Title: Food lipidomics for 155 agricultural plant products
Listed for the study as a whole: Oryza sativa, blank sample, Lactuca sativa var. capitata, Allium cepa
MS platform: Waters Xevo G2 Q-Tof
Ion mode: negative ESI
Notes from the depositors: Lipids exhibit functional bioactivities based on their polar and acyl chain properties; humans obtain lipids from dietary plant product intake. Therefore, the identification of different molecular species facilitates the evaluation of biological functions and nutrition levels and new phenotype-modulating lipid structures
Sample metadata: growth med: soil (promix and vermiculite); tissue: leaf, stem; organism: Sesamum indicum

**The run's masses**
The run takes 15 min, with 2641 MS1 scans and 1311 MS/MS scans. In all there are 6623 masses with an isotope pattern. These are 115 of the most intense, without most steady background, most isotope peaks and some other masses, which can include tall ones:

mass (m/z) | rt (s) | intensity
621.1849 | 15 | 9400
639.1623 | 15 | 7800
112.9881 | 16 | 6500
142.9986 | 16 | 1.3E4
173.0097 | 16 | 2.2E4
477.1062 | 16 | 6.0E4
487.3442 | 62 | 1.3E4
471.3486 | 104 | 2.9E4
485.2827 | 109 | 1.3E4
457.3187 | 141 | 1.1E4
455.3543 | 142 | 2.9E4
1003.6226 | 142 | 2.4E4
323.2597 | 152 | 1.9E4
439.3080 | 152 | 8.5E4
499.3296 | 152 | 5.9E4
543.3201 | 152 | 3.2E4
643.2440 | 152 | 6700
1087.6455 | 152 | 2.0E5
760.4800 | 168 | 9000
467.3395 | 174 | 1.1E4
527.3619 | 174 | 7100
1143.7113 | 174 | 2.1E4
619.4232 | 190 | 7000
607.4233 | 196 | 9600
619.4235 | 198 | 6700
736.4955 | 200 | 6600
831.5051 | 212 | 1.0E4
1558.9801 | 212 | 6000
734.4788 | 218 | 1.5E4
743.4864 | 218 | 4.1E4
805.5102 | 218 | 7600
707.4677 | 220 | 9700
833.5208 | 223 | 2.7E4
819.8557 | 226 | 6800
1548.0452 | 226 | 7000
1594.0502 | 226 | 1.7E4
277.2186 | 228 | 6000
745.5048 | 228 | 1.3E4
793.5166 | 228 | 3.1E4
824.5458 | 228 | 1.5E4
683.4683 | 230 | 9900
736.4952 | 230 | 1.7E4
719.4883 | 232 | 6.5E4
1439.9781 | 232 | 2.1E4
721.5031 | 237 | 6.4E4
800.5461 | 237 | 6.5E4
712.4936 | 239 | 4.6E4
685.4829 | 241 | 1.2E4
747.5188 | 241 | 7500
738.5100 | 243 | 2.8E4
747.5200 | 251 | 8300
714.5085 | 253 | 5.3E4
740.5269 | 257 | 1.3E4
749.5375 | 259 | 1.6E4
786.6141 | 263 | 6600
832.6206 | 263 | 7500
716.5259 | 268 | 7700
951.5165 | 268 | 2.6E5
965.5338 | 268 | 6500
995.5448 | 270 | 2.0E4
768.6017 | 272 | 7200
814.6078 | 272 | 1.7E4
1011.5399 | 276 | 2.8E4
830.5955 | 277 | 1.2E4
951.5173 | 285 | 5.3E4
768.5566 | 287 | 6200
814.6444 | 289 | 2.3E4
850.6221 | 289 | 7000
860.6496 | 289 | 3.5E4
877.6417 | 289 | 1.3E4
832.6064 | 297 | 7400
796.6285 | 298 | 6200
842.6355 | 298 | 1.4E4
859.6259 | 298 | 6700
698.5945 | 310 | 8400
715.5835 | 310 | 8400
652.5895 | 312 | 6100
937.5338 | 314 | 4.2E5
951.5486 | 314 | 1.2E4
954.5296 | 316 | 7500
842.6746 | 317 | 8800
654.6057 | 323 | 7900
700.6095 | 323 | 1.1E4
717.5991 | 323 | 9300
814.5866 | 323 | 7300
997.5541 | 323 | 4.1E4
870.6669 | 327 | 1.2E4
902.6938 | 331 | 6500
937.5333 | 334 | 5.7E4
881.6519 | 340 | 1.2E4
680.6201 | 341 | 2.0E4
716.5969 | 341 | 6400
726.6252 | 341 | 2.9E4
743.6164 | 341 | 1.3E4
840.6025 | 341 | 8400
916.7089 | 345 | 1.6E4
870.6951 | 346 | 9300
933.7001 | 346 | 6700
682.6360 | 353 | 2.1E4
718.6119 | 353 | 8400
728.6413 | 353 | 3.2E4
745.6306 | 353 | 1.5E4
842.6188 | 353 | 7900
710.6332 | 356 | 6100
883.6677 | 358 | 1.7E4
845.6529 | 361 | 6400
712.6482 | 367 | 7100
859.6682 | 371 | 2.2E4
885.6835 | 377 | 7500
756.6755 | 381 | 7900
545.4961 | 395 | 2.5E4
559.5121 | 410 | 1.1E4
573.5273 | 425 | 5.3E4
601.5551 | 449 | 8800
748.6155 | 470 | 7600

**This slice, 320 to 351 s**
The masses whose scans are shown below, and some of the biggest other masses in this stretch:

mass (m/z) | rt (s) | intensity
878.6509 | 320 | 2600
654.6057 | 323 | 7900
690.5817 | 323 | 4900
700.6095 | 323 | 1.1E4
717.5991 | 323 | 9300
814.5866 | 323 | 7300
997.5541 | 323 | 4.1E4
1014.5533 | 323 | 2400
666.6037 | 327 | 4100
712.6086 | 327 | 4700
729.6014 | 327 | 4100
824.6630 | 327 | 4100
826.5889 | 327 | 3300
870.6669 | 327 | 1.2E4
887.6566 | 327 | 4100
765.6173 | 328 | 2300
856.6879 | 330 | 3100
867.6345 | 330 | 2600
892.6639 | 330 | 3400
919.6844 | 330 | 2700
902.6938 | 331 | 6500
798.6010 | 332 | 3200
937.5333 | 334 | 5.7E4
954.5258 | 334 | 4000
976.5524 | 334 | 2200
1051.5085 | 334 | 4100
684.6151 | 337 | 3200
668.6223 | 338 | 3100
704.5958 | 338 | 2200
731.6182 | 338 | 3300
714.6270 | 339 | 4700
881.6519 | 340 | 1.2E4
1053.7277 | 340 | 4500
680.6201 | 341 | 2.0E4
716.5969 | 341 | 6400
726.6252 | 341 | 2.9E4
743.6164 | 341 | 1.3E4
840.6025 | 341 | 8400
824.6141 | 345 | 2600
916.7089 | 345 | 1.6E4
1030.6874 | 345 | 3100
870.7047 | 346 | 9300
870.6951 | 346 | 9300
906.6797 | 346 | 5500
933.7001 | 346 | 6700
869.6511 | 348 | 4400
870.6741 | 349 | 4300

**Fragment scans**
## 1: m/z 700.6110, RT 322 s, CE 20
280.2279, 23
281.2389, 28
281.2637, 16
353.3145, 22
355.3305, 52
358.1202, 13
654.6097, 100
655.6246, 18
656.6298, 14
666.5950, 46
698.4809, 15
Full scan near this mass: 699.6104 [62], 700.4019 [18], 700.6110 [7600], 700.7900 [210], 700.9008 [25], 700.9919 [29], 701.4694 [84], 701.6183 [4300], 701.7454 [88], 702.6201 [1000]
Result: Best ion formula, uncertain: C41H82NO7-.

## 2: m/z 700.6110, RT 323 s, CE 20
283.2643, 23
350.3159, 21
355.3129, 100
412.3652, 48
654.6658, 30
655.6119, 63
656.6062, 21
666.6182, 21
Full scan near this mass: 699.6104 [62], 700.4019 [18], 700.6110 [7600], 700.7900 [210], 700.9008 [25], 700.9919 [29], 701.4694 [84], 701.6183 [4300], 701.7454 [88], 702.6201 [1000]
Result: Best ion formula, uncertain: C41H82NO7-. Another ion of the same compound would help confirm this. Estimated probability 0.84.
Peaks:
  283.2643 C18H35O2-

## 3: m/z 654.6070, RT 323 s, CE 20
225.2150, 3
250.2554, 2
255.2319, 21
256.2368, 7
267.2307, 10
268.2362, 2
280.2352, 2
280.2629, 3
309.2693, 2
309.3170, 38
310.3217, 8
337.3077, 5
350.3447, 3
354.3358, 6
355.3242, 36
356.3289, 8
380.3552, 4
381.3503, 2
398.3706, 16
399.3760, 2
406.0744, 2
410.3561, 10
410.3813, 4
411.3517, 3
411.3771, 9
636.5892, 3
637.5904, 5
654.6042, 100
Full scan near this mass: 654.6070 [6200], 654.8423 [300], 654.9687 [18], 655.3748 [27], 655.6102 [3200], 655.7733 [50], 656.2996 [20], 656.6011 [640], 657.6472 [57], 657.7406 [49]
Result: Elutes with scan 1, and together they fit one molecule, C40H81NO5, as [M+HCOO]- there and [M-H]- here. A weak lead: Cer 40:0;O4, C40H81NO5, [M-H]-. A better scan would help confirm this. Estimated probability 0.52.
Peaks:
  250.2554 C17H32N-
  255.2319 C16H31O2-
  280.2629 C18H34NO-
  309.3170 C21H41O-
  350.3447 C23H44NO-
  354.3358 C22H44NO2-
  355.3242 C22H43O3-
  380.3552 C24H46NO2-
  411.3517 C25H47O4-
  636.5892 C40H78NO4-
  654.6042 C40H80NO5- precursor

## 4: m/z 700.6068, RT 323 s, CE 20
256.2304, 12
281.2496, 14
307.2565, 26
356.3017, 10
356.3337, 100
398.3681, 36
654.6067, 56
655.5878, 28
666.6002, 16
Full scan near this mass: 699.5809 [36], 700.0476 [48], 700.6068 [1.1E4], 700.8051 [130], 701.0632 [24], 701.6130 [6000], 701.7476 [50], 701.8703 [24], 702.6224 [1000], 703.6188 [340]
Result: Appears at about the same time as scan 3, and the two masses fit one molecule, C40H81NO5, as [M-H]- there and [M+HCOO]- here. So this ion is probably C41H82NO7-.
Peaks:
  256.2304 C15H30NO2-
  281.2496 C18H33O2-
  356.3337 C25H42N-
  398.3681 C24H48NO3-
  654.6067 C40H80NO5-
  655.5878 C40H79O6-

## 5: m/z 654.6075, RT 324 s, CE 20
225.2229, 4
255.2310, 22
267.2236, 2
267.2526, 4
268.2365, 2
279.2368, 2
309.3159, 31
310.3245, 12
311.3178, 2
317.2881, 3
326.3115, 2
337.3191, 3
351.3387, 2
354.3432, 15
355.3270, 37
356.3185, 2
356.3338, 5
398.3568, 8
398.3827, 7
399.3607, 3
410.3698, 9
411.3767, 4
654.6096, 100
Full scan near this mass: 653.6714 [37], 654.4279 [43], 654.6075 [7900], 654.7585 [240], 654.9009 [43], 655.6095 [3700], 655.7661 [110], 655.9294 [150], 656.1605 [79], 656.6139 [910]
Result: Comes out with scan 1, and together they fit one molecule, C40H81NO5, as [M+HCOO]- there and [M-H]- here. A weak lead: Cer 40:0;O4, C40H81NO5, [M-H]-. Estimated probability 0.56.
Peaks:
  225.2229 C15H29O-
  255.2310 C16H31O2-
  309.3159 C21H41O-
  317.2881 C22H37O-
  356.3185 C21H42NO3-
  356.3338 C25H42N-
  654.6096 C40H80NO5- precursor

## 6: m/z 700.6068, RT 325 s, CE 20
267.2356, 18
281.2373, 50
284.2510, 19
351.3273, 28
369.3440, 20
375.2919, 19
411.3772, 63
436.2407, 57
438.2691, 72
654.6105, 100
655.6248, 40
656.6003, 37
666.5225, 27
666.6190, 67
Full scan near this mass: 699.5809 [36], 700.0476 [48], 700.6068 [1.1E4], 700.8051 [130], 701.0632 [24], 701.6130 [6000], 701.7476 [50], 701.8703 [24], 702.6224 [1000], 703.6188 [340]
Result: Comes out with scan 3, and together they fit one molecule, C40H81NO5, as [M-H]- there and [M+HCOO]- here. So this ion is probably C41H82NO7-.

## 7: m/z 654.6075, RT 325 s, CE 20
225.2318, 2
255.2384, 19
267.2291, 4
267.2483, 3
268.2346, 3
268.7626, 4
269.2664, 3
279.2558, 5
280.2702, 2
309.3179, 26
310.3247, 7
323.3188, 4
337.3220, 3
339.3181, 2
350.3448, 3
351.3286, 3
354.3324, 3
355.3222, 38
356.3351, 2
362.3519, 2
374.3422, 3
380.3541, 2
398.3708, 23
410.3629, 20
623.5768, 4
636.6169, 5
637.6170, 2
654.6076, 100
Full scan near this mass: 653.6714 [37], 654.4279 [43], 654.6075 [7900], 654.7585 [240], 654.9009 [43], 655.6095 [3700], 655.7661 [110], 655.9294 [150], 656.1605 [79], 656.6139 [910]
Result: Elutes with scan 1, and together they fit one molecule, C40H81NO5, as [M+HCOO]- there and [M-H]- here. So this ion is probably C40H80NO5-.
Peaks:
  309.3179 C21H41O-
  350.3448 C23H44NO-
  351.3286 C23H43O2-
  355.3222 C22H43O3-
  356.3351 C25H42N-
  380.3541 C24H46NO2-
  410.3629 C25H48NO3-
  654.6076 C40H80NO5- precursor

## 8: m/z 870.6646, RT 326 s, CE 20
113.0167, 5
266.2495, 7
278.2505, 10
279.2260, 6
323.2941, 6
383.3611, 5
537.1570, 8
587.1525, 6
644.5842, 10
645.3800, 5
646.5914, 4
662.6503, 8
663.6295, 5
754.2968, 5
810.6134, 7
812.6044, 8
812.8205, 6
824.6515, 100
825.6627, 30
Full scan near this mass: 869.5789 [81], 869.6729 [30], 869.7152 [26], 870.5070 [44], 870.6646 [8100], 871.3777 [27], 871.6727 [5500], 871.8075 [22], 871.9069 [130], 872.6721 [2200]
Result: Composition C49H92NO11-; not identified further. A better scan would help confirm this.

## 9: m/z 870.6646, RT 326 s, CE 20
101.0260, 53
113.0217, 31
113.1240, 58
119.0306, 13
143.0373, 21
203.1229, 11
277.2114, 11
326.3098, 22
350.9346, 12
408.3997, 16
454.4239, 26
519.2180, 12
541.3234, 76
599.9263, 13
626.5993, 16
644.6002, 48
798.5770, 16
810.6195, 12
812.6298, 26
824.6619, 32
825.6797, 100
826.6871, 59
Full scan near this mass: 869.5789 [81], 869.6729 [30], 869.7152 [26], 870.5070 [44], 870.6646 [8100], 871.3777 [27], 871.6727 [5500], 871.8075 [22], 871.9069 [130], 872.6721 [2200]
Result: Best ion formula, uncertain: C49H92NO11-. A better scan would help confirm this. Estimated probability 0.88.
Peaks:
  101.0260 C4H5O3-
  326.3098 C20H40NO2-
  454.4239 C28H56NO3-
  644.6002 C42H78NO3-
  798.5770 C44H80NO11-
  812.6298 C46H86NO10-
  824.6619 C48H90NO9-
  826.6871 C48H92NO9-

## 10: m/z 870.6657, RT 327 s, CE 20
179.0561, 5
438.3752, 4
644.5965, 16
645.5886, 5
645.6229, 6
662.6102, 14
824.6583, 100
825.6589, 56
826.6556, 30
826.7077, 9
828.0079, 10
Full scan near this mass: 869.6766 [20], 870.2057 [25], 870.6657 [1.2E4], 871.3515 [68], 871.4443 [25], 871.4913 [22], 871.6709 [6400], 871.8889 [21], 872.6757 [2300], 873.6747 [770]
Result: Composition C49H92NO11-; not identified further. Estimated probability 0.97. Class: Sphingolipids.
Peaks:
  179.0561 C6H11O6-
  438.3752 C30H48NO-
  644.5965 C42H78NO3-
  645.5886 C42H77O4-
  645.6229 C43H81O3-
  662.6102 C42H80NO4-
  824.6583 C48H90NO9-

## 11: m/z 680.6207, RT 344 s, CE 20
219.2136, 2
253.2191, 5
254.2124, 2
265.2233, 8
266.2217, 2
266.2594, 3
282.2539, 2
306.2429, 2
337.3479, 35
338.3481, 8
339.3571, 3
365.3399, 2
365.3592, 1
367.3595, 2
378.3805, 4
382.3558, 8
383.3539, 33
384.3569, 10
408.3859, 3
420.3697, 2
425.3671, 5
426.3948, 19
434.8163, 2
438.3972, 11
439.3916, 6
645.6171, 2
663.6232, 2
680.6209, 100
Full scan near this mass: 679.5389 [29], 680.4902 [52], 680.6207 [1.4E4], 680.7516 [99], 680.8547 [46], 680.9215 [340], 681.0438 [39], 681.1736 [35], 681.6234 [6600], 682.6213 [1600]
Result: Likely formula C42H83NO5 ([M-H]-, ion C42H82NO5-). Estimated probability 0.96. Class: Sphingolipids.
Peaks:
  219.2136 C16H27-
  253.2191 C16H29O2-
  254.2124 C15H28NO2-
  306.2429 C19H32NO2-
  337.3479 C23H45O-
  365.3399 C24H45O2-
  367.3595 C24H47O2-
  383.3539 C24H47O3-
  408.3859 C26H50NO2-
  420.3697 C23H50NO5-
  425.3671 C26H49O4-
  426.3948 C26H52NO3-
  438.3972 C27H52NO3-
  680.6209 C42H82NO5- precursor

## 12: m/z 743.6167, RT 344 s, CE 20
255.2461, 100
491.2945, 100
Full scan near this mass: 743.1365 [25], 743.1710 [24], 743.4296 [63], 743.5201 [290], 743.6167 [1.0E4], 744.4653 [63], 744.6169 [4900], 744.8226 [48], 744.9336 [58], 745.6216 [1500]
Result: Comes out with scan 11, and together they fit one molecule, C42H83NO5, as [M-H]- there and [M+NO3]- here. From this scan alone: Best ion formula, uncertain: C47H83O6-. A better scan would help confirm this. Much of the strong signal is not assigned to this ion.

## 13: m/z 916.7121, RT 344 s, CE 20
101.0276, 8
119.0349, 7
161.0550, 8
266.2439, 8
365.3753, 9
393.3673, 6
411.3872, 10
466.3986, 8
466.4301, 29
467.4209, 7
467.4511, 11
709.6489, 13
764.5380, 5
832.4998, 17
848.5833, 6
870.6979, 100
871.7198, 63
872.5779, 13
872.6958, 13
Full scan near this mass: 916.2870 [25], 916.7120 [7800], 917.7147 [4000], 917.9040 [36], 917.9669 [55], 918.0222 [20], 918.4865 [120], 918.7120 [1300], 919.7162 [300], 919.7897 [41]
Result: Composition C51H98NO12-; not identified further. Estimated probability 0.97.
Peaks:
  119.0349 C4H7O4-
  411.3872 C26H51O3-
  466.4301 C29H56NO3-
  709.6489 C48H85O3-
  870.6979 C50H96NO10-

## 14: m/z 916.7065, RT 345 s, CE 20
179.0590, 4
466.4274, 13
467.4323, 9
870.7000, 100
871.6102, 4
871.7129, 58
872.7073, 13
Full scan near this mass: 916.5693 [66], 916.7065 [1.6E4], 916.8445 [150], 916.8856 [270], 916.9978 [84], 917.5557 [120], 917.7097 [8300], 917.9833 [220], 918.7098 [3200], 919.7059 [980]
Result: [M+HCOO]- of C50H97NO10. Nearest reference: HexCer 44:1;O4; the fit is partial. Sum composition; the individual chains are not resolved.
Peaks:
  870.7000 C50H96NO10-

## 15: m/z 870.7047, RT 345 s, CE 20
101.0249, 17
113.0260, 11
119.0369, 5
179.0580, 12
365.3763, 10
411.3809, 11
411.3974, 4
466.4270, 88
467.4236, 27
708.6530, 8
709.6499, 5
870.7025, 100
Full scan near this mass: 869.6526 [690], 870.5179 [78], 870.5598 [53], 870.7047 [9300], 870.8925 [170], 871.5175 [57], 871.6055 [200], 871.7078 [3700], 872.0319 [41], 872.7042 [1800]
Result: Probably HexCer 44:1;O4, C50H97NO10, as [M-H]-. Another ion of the same compound would help confirm this. Estimated probability 0.81.
Peaks:
  101.0249 C4H5O3-
  113.0260 C5H5O3-
  179.0580 C6H11O6-
  365.3763 C25H49O-
  411.3974 C30H51-
  466.4270 C29H56NO3-
  467.4236 C33H55O-
  708.6530 C44H86NO5-
  709.6499 C48H85O3-
  870.7025 C50H96NO10- precursor

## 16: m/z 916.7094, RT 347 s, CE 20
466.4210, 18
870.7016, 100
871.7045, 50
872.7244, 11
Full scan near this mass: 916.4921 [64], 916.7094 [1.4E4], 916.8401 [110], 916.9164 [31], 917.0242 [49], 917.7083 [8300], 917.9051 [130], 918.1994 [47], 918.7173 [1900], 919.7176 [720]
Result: Composition C51H98NO12-; not identified further. Estimated probability 1.00. Class: Sphingolipids.
Peaks:
  870.7016 C50H96NO10-
  872.7244 C50H98NO10-

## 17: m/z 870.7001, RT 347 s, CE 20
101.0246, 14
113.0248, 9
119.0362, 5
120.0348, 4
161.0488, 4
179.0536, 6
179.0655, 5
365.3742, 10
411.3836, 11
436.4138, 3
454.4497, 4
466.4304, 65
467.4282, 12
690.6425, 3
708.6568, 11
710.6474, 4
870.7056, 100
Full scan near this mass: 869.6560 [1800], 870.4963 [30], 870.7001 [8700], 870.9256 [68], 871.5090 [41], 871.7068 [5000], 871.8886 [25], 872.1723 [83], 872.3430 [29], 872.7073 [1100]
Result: Elutes with scan 14, which has this ion among its fragments, so it may be a piece formed before the scan. From this scan alone: A weak lead: HexCer 44:1;O4, C50H97NO10, [M-H]-. Estimated probability 0.68.
Peaks:
  101.0246 C4H5O3-
  113.0248 C5H5O3-
  119.0362 C4H7O4-
  411.3836 C26H51O3-
  436.4138 C28H54NO2-
  466.4304 C29H56NO3-
  467.4282 C33H55O-
  690.6425 C44H84NO4-
  708.6568 C44H86NO5-
  710.6474 C47H84NO3-
  870.7056 C50H96NO10- precursor

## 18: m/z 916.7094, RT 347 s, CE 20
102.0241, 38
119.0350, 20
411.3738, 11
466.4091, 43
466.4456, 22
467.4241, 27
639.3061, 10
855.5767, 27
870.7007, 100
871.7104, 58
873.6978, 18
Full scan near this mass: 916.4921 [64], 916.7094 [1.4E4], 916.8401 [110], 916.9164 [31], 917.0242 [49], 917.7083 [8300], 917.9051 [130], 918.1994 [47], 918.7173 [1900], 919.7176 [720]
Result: Best ion formula, uncertain: C51H98NO12-. Estimated probability 0.73.
Peaks:
  119.0350 C4H7O4-
  466.4091 C32H52NO-
  466.4456 C33H56N-
  467.4241 C33H55O-
  870.7007 C50H96NO10-
  873.6978 C50H97O11-

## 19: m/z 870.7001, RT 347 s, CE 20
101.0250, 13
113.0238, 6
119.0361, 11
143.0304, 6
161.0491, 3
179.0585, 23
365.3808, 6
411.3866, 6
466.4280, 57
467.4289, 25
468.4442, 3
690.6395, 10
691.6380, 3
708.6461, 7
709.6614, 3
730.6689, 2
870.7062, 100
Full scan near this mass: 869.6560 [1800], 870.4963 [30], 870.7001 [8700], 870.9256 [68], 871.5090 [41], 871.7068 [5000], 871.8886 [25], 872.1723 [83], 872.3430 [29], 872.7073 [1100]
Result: Elutes with scan 14, which has this ion among its fragments, so it may be a piece formed before the scan. From this scan alone: A weak lead: HexCer 44:1;O4, C50H97NO10, [M-H]-. Estimated probability 0.68.
Peaks:
  101.0250 C4H5O3-
  113.0238 C5H5O3-
  119.0361 C4H7O4-
  365.3808 C25H49O-
  411.3866 C26H51O3-
  466.4280 C29H56NO3-
  468.4442 C29H58NO3-
  690.6395 C44H84NO4-
  691.6380 C48H83O2-
  730.6689 C47H88NO4-
  870.7062 C50H96NO10- precursor

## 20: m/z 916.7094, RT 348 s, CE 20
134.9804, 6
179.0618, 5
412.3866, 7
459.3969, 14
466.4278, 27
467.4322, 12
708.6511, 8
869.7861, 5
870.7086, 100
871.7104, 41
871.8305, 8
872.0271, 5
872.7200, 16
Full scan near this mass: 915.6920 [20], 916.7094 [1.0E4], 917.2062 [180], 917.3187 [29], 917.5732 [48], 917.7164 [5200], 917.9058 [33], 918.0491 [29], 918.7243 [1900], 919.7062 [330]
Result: Composition C51H98NO12-; not identified further. Estimated probability 1.00. Class: Sphingolipids.
Peaks:
  459.3969 C34H51-
  466.4278 C29H56NO3-
  708.6511 C44H86NO5-
  870.7086 C50H96NO10-
  872.7200 C50H98NO10-

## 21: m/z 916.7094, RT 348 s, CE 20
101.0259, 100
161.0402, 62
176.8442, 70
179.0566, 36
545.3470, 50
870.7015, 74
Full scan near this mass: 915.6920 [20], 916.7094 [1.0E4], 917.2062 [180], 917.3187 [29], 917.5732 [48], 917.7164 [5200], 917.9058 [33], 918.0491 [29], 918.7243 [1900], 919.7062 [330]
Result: Best ion formula, uncertain: C51H98NO12-. Estimated probability 0.59.
Peaks:
  101.0259 C4H5O3-
  179.0566 C6H11O6-
  870.7015 C50H96NO10-

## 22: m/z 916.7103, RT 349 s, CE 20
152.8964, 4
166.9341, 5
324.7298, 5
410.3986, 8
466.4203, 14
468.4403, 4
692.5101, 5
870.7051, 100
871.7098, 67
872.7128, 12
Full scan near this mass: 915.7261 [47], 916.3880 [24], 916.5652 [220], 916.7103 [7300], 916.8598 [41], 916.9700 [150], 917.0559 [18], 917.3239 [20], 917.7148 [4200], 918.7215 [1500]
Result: Composition C51H98NO12-; not identified further. Estimated probability 0.96. Class: Sphingolipids. A better scan would help confirm this.
Peaks:
  410.3986 C26H52NO2-
  468.4403 C29H58NO3-
  870.7051 C50H96NO10-

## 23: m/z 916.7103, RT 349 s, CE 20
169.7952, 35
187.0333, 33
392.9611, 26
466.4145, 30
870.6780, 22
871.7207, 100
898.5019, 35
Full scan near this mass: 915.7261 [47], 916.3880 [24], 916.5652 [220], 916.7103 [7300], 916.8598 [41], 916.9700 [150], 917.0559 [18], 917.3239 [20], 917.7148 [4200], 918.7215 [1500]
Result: Composition C51H98NO12-; not identified further. A better scan would help confirm this. Estimated probability 0.97.

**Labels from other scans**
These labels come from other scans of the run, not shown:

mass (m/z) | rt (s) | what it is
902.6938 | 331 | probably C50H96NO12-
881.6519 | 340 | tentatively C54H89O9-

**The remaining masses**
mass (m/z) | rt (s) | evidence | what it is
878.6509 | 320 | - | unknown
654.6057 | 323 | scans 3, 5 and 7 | tentatively Cer 40:0;O4, C40H81NO5 [M-H]-
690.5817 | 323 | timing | probably [M+Cl]- of the molecule that gives 654.6057 (tentatively Cer 40:0;O4)
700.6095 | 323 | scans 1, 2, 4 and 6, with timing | probably [M+HCOO]- of the molecule that gives 654.6057 (tentatively Cer 40:0;O4)
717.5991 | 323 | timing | probably [M+NO3]- of the molecule that gives 654.6057 (tentatively Cer 40:0;O4)
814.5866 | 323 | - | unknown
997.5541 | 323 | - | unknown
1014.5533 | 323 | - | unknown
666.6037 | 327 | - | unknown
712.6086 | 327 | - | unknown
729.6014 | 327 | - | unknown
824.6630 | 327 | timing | probably [M-H]- of the molecule that gives 870.6669 (C48H91NO9)
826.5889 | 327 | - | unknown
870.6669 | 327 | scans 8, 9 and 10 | probably C49H92NO11-, which with 824.6630 and 887.6566 fits [M+HCOO]- of C48H91NO9
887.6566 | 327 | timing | probably [M+NO3]- of the molecule that gives 870.6669 (C48H91NO9)
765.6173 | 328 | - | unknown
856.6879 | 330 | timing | probably [M-H]- of the molecule that gives 902.6938 (C49H95NO10)
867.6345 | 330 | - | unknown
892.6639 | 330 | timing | probably [M+Cl]- of the molecule that gives 902.6938 (C49H95NO10)
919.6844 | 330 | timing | probably [M+NO3]- of the molecule that gives 902.6938 (C49H95NO10)
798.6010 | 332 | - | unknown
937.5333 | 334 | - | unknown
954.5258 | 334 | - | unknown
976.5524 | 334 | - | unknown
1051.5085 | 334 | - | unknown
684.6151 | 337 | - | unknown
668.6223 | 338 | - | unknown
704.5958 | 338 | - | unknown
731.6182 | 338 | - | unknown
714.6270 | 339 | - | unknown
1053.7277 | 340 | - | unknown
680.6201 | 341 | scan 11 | probably C42H83NO5 [M-H]-
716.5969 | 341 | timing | probably [M+Cl]- of the molecule that gives 680.6201 (C42H83NO5)
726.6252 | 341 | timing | probably [M+HCOO]- of the molecule that gives 680.6201 (C42H83NO5)
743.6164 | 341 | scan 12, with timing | tentatively C47H83O6- (the spectrum may be mixed), though it may just be [M+NO3]- of the molecule that gives 680.6201 (C42H83NO5)
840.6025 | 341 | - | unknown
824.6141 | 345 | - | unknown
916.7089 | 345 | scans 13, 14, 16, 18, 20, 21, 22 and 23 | tentatively HexCer 44:1;O4 or an isomer, C50H97NO10 [M+HCOO]-
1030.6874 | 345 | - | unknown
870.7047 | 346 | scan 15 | likely HexCer 44:1;O4, C50H97NO10 [M-H]-
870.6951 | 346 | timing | probably an in-source fragment of the molecule that gives 916.7089 (tentatively HexCer 44:1;O4 or an isomer)
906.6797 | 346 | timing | probably [M+Cl]- of the molecule that gives 916.7089 (tentatively HexCer 44:1;O4 or an isomer)
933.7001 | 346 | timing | probably [M+NO3]- of the molecule that gives 916.7089 (tentatively HexCer 44:1;O4 or an isomer)
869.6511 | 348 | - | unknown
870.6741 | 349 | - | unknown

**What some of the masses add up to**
- At 323 s, 4 masses probably come from one molecule, tentatively Cer 40:0;O4 (C40H81NO5): 654.6057 [M-H]-, 700.6095 [M+HCOO]-, 690.5817 [M+Cl]- and 717.5991 [M+NO3]-.
- At 327 s, 3 masses probably come from one molecule, C48H91NO9: 870.6669 [M+HCOO]-, 824.6630 [M-H]- and 887.6566 [M+NO3]-.
- At 331 s, 4 masses probably come from one molecule, C49H95NO10: 902.6938 [M+HCOO]-, 856.6879 [M-H]-, 892.6639 [M+Cl]- and 919.6844 [M+NO3]-.
- At 341 s, 3 masses probably come from one molecule, C42H83NO5: 680.6201 [M-H]-, 726.6252 [M+HCOO]- and 716.5969 [M+Cl]-.
- At 345 s, 4 masses probably come from one molecule, tentatively HexCer 44:1;O4 or an isomer (C50H97NO10): 916.7089 [M+HCOO]-, 906.6797 [M+Cl]-, 933.7001 [M+NO3]- and 870.6951 fragment.